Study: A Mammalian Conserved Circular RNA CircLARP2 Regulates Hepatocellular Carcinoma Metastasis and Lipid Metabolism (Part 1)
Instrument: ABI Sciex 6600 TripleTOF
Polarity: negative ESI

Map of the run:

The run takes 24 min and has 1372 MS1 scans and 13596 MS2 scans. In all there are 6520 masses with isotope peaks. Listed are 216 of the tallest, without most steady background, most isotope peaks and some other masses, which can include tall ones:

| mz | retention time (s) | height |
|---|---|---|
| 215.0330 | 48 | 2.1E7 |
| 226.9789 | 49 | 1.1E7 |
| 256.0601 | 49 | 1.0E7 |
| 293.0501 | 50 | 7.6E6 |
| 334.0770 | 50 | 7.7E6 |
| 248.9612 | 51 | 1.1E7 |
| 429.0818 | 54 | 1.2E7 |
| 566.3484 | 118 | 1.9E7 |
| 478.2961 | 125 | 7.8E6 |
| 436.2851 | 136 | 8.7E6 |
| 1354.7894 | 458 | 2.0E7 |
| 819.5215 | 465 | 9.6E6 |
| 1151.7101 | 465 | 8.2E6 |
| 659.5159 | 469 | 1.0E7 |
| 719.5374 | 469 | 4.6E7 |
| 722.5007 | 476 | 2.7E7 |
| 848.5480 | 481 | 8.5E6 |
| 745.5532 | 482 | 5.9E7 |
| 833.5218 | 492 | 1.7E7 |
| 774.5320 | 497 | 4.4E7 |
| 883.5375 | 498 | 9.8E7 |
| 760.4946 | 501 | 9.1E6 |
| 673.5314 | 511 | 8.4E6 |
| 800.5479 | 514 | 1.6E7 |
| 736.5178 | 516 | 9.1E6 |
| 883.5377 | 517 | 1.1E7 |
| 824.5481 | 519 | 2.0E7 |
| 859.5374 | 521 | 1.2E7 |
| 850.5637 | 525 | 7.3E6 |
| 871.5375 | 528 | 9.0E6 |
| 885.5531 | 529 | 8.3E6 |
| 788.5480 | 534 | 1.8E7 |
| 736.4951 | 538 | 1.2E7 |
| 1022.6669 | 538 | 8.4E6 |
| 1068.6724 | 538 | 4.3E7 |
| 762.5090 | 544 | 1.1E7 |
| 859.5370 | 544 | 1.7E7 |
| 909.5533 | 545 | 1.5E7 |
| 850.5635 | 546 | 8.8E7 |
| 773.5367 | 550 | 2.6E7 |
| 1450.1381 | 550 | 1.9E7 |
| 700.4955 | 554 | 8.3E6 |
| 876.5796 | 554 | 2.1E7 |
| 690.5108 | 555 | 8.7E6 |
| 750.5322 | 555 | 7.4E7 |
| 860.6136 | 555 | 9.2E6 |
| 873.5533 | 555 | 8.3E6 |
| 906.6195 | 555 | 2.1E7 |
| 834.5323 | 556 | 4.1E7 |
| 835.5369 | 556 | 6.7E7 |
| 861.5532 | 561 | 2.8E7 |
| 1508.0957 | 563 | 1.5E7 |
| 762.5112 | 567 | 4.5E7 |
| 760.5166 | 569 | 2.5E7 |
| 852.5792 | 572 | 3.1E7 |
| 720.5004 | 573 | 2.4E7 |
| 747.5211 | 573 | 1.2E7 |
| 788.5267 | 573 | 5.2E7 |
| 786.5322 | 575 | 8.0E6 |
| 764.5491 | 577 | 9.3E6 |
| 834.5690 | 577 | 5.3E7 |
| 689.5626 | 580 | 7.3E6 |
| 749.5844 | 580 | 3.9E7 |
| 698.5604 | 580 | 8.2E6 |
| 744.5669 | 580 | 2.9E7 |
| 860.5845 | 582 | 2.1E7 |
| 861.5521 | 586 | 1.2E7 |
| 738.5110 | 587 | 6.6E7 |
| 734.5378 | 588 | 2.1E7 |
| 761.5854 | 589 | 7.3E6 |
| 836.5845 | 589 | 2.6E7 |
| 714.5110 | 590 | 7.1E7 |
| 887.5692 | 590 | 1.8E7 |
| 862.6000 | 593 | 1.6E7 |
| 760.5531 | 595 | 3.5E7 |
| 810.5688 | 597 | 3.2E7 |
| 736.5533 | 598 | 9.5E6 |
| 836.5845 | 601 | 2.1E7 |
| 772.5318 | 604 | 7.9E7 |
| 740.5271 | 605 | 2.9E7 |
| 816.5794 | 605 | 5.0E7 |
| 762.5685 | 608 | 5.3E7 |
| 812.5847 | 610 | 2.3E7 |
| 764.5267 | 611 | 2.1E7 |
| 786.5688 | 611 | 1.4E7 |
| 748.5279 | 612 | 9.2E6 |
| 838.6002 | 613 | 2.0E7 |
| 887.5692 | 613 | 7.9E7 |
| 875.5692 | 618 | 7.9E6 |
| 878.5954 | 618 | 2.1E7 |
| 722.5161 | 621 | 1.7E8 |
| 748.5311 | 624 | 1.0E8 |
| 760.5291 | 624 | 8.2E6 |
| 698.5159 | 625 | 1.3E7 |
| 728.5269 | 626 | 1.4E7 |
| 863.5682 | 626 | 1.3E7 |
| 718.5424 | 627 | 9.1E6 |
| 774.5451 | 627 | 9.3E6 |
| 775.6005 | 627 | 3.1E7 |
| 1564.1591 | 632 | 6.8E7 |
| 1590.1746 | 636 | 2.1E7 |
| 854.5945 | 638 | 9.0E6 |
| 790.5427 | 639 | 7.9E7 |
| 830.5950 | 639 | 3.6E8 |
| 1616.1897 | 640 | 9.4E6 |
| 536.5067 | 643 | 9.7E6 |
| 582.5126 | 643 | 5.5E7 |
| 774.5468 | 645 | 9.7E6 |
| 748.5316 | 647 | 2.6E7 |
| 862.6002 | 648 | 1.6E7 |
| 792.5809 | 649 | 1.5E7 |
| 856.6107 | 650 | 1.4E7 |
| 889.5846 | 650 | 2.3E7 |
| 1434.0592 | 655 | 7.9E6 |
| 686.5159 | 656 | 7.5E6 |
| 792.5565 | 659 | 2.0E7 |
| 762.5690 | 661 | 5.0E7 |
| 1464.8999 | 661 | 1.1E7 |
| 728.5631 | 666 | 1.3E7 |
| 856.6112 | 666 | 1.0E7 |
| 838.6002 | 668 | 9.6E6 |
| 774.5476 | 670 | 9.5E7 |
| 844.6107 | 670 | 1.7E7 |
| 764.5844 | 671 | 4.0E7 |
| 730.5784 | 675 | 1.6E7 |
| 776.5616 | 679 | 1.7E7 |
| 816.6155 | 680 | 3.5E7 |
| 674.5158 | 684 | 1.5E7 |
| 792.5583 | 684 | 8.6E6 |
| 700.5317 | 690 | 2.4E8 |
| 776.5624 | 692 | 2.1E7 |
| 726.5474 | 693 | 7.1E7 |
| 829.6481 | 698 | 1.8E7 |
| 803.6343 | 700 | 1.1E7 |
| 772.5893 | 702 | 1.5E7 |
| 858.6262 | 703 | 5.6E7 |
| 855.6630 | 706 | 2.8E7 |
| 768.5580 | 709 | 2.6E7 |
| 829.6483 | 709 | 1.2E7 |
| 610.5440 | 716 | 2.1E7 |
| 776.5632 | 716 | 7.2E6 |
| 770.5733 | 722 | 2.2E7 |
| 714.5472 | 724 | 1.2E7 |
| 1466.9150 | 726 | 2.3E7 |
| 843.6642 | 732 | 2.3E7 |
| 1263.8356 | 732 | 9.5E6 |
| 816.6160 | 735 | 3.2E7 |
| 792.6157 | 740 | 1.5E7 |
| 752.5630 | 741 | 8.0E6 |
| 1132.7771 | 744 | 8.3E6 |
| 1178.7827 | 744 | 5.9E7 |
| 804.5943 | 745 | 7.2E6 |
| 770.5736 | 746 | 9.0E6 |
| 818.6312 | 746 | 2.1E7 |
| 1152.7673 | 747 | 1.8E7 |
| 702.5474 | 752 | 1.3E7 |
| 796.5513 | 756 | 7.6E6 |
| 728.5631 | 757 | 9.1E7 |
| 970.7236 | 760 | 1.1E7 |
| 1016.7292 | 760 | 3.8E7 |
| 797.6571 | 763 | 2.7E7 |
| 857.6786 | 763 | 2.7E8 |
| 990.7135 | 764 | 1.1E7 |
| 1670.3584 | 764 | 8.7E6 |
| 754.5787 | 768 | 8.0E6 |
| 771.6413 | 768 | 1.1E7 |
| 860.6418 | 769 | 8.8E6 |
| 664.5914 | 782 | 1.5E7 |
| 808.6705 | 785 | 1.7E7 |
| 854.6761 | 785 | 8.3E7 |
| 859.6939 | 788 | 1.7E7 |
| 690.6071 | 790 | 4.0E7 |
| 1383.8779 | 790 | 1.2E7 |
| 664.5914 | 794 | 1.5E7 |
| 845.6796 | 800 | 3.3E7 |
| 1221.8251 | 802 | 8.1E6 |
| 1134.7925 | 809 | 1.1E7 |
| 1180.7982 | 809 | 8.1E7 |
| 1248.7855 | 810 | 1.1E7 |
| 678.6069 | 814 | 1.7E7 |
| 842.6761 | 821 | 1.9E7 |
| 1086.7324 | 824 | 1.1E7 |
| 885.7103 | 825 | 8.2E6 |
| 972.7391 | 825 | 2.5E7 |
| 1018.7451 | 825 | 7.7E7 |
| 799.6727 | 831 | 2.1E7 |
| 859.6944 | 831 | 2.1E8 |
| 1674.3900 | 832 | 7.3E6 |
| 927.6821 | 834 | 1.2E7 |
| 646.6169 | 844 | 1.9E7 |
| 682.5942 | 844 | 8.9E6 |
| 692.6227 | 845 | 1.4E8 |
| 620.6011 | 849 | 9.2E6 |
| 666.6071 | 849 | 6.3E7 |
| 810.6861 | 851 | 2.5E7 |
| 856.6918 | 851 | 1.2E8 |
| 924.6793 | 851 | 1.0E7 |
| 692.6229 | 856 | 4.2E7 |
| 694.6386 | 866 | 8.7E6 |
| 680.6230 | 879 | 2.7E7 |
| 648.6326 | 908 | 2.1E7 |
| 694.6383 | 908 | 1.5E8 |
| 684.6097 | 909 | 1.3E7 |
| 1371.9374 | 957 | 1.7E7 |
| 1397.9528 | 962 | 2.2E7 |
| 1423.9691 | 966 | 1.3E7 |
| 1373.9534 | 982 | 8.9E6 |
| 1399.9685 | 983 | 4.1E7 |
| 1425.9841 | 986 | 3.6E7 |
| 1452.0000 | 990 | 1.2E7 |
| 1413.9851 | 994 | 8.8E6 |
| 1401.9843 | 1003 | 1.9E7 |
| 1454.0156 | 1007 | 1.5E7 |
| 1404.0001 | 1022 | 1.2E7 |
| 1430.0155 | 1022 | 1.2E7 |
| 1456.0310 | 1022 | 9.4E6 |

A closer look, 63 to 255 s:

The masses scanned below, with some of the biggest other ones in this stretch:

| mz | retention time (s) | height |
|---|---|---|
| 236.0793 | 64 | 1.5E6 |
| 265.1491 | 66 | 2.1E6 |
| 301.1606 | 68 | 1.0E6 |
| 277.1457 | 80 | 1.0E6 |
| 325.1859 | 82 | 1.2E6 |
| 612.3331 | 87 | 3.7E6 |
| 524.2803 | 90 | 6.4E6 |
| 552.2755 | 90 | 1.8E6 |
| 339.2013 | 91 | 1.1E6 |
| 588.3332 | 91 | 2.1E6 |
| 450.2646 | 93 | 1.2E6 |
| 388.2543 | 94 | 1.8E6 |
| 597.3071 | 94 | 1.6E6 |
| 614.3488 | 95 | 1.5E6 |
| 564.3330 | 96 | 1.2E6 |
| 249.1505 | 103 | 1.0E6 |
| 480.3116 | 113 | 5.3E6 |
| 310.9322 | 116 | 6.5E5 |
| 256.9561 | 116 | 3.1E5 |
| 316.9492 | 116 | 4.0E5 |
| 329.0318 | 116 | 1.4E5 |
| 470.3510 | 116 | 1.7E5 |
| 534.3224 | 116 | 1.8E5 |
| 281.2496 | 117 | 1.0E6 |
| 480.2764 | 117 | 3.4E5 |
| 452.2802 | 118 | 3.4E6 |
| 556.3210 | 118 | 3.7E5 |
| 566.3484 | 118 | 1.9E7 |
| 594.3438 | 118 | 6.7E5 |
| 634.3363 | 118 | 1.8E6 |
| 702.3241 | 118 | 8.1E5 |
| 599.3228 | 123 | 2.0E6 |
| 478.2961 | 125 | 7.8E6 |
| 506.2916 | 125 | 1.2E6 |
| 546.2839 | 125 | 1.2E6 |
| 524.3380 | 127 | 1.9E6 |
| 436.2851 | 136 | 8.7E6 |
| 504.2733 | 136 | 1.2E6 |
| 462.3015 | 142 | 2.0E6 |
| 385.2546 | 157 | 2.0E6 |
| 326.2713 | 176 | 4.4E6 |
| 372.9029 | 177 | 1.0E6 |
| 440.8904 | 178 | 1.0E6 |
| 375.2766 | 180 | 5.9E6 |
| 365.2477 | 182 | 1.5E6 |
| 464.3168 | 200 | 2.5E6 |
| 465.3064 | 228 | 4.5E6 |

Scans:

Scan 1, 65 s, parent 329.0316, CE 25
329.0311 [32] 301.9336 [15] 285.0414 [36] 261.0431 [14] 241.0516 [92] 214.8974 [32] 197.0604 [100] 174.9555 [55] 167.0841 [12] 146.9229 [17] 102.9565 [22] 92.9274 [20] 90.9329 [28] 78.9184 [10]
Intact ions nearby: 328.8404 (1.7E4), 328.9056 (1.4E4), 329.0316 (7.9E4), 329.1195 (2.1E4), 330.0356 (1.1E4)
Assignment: Likely formula C16H10O8 ([M-H]-, ion C16H9O8-).

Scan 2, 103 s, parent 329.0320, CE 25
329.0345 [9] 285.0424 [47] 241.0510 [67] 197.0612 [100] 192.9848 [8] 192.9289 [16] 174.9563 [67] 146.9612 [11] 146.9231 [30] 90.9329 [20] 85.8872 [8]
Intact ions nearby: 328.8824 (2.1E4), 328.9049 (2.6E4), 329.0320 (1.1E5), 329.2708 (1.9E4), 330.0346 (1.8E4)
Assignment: Likely formula C16H10O8 ([M-H]-, ion C16H9O8-).

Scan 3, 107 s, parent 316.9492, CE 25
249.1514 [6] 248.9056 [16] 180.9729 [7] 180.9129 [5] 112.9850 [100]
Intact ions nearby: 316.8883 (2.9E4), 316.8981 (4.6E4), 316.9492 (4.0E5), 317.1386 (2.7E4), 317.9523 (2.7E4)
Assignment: Reads as inorganic or metal-containing ion. Confidence 0.80.

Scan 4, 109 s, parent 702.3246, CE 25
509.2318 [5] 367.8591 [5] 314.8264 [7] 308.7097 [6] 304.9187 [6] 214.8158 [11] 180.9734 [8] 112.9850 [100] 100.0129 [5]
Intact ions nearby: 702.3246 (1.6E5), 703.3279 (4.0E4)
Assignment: Ion formula probably C31H52F3NO11P-. This ion alone may not settle the call. Confidence 0.52.
Peak formulas, by exact mass: 180.9734: CH4F2O6P-

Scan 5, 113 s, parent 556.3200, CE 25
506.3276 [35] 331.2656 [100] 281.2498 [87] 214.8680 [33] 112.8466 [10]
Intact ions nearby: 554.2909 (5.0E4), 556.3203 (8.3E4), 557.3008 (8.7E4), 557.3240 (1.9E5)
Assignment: No annotation.

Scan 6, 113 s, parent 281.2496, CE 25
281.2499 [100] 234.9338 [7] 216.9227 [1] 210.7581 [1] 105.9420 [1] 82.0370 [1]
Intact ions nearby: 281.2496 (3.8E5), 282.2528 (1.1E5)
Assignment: The ion is C18H33O2-.

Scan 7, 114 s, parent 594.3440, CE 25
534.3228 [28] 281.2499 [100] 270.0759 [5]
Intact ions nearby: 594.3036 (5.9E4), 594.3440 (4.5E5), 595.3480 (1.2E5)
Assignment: The ion is C28H53NO10P-. Confidence 0.99. Likely class: Glycerophospholipids.
Peak formulas, by exact mass: 270.0759: C8H17NO7P-; 281.2499: C18H33O2-; 534.3228: C26H49NO8P- (loss of C2H4O2)
Possible structures for C27H53NO8P [M+HCOO]- (probability): 0.23 CCCCCCCCC=CCCCCCCCC(=O)OCC(COP(=O)(O)OCC[N+](C)(C)C)OC=O; 0.08 CCCCCCCCC=CCCCCCCCC(=O)OC(COC=O)COP(=O)(O)OCC[N+](C)(C)C; 0.69 other

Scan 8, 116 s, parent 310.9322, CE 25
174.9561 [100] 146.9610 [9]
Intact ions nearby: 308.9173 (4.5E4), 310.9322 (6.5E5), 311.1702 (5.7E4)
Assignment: Reads as inorganic or metal-containing ion. Confidence 0.80.

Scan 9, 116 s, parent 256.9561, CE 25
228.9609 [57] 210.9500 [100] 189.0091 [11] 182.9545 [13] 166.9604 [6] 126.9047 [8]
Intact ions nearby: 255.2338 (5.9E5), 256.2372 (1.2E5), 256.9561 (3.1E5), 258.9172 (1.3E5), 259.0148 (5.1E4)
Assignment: Reads as inorganic or metal-containing ion. Confidence 0.80.

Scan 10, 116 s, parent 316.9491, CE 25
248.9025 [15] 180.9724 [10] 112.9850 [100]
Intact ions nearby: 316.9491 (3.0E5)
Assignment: Reads as inorganic or metal-containing ion. Confidence 0.80.

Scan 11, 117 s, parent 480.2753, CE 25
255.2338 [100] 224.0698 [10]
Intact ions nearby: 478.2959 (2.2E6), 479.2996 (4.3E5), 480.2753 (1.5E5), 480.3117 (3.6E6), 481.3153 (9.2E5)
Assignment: Likely formula C22H44NO8P ([M-H]-, ion C22H43NO8P-). Confidence 0.91. Likely class: Glycerophospholipids. The spectrum may be mixed.
Peak formulas, by exact mass: 224.0698: C7H15NO5P-; 255.2338: C16H31O2-
Possible structures for C22H44NO8P [M-H]- (probability): 0.10 CCCCCCCCCCCCCCCC(=O)OCC(COP(=O)(O)OCCN)OC=O (in silico); 0.09 1,2-diheptanoyl-glycero-3-phosphocholine, CCCCCCC(=O)OCC(COP(=O)([O-])OCC[N+](C)(C)C)OC(=O)CCCCCC; 0.81 other

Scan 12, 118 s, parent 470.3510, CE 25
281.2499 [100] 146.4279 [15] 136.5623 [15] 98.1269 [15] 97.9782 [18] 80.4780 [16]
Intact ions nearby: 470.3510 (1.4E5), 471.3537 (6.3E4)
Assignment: Ion formula probably C26H48NO6-. Confidence 0.81.
Peak formulas, by exact mass: 281.2499: C18H33O2-

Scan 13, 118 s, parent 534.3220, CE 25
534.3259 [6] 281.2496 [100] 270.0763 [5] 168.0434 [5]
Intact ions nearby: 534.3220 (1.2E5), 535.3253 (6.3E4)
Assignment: Comes out with scan 7, whose fragments include this mass, so it may be a piece formed before the scan. Without that clue: Tentatively the lipid PE 21:1 (C26H50NO8P, [M-H]-). Confidence 0.63.
Peak formulas, by exact mass: 168.0434: C4H11NO4P-; 270.0763: C8H17NO7P-; 281.2496: C18H33O2-; 534.3259: C26H49NO8P- (precursor)

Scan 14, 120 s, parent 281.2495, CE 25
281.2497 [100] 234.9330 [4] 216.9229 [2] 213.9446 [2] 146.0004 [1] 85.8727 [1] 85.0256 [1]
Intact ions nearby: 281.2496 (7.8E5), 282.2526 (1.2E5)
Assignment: Ion formula probably C18H33O2-. Possibly formed in the source.

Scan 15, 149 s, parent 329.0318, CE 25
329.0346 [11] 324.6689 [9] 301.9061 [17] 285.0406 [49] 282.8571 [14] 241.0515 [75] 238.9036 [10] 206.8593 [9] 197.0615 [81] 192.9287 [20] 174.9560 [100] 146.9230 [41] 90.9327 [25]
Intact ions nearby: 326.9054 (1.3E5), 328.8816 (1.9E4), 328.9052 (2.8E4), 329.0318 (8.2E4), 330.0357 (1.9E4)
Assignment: Likely formula C16H10O8 ([M-H]-, ion C16H9O8-). Much of the strong signal is not assigned to this ion.

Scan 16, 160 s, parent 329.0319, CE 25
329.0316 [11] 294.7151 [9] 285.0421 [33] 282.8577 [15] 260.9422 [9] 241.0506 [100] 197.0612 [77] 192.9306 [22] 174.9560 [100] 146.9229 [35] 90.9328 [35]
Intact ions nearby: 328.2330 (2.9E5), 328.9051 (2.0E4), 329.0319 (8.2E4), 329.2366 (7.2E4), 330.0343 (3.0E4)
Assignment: Likely formula C16H10O8 ([M-H]-, ion C16H9O8-). Confidence 0.96. Likely class: Carboxylic acids and derivatives.
Peak formulas, by exact mass: 197.0612: C13H9O2-; 241.0506: C14H9O4- (loss of C2O4); 285.0421: C15H9O6- (loss of CO2); 329.0316: C16H9O8- (precursor)
Possible structures for C16H10O8 [M-H]- (probability): 0.35 4-(3,4-dicarboxyphenyl)phthalic acid, O=C(O)c1ccc(-c2ccc(C(=O)O)c(C(=O)O)c2)cc1C(=O)O; 0.17 5-(3,5-dicarboxyphenyl)benzene-1,3-dicarboxylic acid, O=C(O)c1cc(C(=O)O)cc(-c2cc(C(=O)O)cc(C(=O)O)c2)c1; 0.04 4-(2,4-dicarboxyphenyl)benzene-1,3-dicarboxylic acid, O=C(O)c1ccc(-c2ccc(C(=O)O)cc2C(=O)O)c(C(=O)O)c1; 0.03 3-(3,4-dicarboxyphenyl)phthalic acid, O=C(O)c1ccc(-c2cccc(C(=O)O)c2C(=O)O)cc1C(=O)O; 0.03 2-(2,5-dicarboxyphenyl)terephthalic acid, O=C(O)c1ccc(C(=O)O)c(-c2cc(C(=O)O)ccc2C(=O)O)c1; 0.38 other

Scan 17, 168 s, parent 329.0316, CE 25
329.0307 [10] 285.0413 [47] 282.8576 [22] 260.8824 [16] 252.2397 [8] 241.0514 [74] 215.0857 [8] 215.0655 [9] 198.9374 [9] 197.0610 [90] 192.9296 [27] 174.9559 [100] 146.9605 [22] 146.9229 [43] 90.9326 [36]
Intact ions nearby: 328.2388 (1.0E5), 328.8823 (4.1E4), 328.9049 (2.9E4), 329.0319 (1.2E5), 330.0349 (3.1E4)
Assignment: Likely formula C16H10O8 ([M-H]-, ion C16H9O8-). Much of the strong signal is not assigned to this ion.

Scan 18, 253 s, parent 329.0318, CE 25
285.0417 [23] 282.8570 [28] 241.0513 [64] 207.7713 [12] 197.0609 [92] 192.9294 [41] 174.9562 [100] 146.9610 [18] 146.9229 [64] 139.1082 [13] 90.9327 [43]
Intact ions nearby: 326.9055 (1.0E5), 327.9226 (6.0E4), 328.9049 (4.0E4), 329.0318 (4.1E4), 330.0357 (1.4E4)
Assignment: Likely formula C16H10O8 ([M-H]-, ion C16H9O8-). Much of the strong signal is not assigned to this ion.

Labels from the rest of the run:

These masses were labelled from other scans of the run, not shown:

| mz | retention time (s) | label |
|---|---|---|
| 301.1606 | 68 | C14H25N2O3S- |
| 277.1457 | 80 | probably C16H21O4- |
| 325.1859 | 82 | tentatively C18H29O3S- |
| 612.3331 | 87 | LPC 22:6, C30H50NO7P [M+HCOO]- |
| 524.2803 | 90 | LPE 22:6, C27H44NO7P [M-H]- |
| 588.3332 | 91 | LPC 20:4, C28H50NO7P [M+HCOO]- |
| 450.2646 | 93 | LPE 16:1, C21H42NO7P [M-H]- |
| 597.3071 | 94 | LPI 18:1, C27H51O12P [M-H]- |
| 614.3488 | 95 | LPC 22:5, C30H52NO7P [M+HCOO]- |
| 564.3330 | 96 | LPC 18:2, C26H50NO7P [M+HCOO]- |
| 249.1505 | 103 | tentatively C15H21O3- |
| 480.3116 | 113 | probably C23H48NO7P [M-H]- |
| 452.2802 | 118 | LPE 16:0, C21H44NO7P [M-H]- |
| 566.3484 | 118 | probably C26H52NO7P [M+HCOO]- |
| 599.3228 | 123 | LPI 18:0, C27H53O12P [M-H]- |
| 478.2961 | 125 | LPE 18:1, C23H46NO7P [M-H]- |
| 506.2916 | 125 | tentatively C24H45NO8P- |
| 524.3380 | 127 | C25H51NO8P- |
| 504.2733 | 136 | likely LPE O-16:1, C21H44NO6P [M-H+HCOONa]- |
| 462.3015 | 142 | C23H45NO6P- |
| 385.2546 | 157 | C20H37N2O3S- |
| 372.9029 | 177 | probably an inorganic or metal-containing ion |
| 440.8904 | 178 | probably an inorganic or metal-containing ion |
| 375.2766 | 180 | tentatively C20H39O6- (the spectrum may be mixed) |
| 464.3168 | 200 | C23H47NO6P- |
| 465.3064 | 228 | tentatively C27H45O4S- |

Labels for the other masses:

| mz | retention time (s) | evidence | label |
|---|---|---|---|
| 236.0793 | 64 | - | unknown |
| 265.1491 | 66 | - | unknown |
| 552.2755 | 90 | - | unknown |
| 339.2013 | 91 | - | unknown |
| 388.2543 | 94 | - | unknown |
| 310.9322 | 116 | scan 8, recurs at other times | probably an inorganic or metal-containing ion (perhaps background, or a peak's tail) |
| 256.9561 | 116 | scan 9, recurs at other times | probably an inorganic or metal-containing ion (perhaps background, or a peak's tail) |
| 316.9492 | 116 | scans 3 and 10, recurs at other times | probably an inorganic or metal-containing ion (perhaps background, or a peak's tail) |
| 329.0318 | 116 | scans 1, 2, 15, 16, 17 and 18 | probably C16H10O8 [M-H]- |
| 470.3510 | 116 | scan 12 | tentatively C26H48NO6- |
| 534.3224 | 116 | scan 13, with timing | tentatively PE 21:1, C26H50NO8P [M-H]-, though it may just be an in-source fragment of the molecule that gives 594.3438 (C28H53NO10P-) |
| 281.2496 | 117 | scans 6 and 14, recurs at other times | probably C18H33O2- (perhaps background, or a peak's tail) |
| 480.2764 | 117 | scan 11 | probably C22H44NO8P [M-H]- (the spectrum may be mixed) |
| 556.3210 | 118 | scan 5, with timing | probably [M+Cl]- of the molecule that gives 566.3484 (C26H52NO7P) |
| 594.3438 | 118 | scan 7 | C28H53NO10P- |
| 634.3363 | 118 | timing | probably [M+HCOO+HCOONa]- of the molecule that gives 566.3484 (C26H52NO7P) |
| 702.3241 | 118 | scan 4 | tentatively C31H52F3NO11P- |
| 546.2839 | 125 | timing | probably [M-H+HCOONa]- of the molecule that gives 478.2961 (LPE 18:1) |
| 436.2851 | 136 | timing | probably [M-H]- of the molecule that gives 504.2733 (likely LPE O-16:1) |
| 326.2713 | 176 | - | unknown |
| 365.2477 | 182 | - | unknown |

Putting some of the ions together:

- At 118 s, 3 masses probably come from one molecule, C26H52NO7P: 566.3484 [M+HCOO]-, 556.3210 [M+Cl]- and 634.3363 [M+HCOO+HCOONa]-.
- At 125 s, 2 masses probably come from one molecule, LPE 18:1 (C23H46NO7P): 478.2961 [M-H]- and 546.2839 [M-H+HCOONa]-.
- At 136 s, 2 masses probably come from one molecule, likely LPE O-16:1 (C21H44NO6P): 504.2733 [M-H+HCOONa]- and 436.2851 [M-H]-.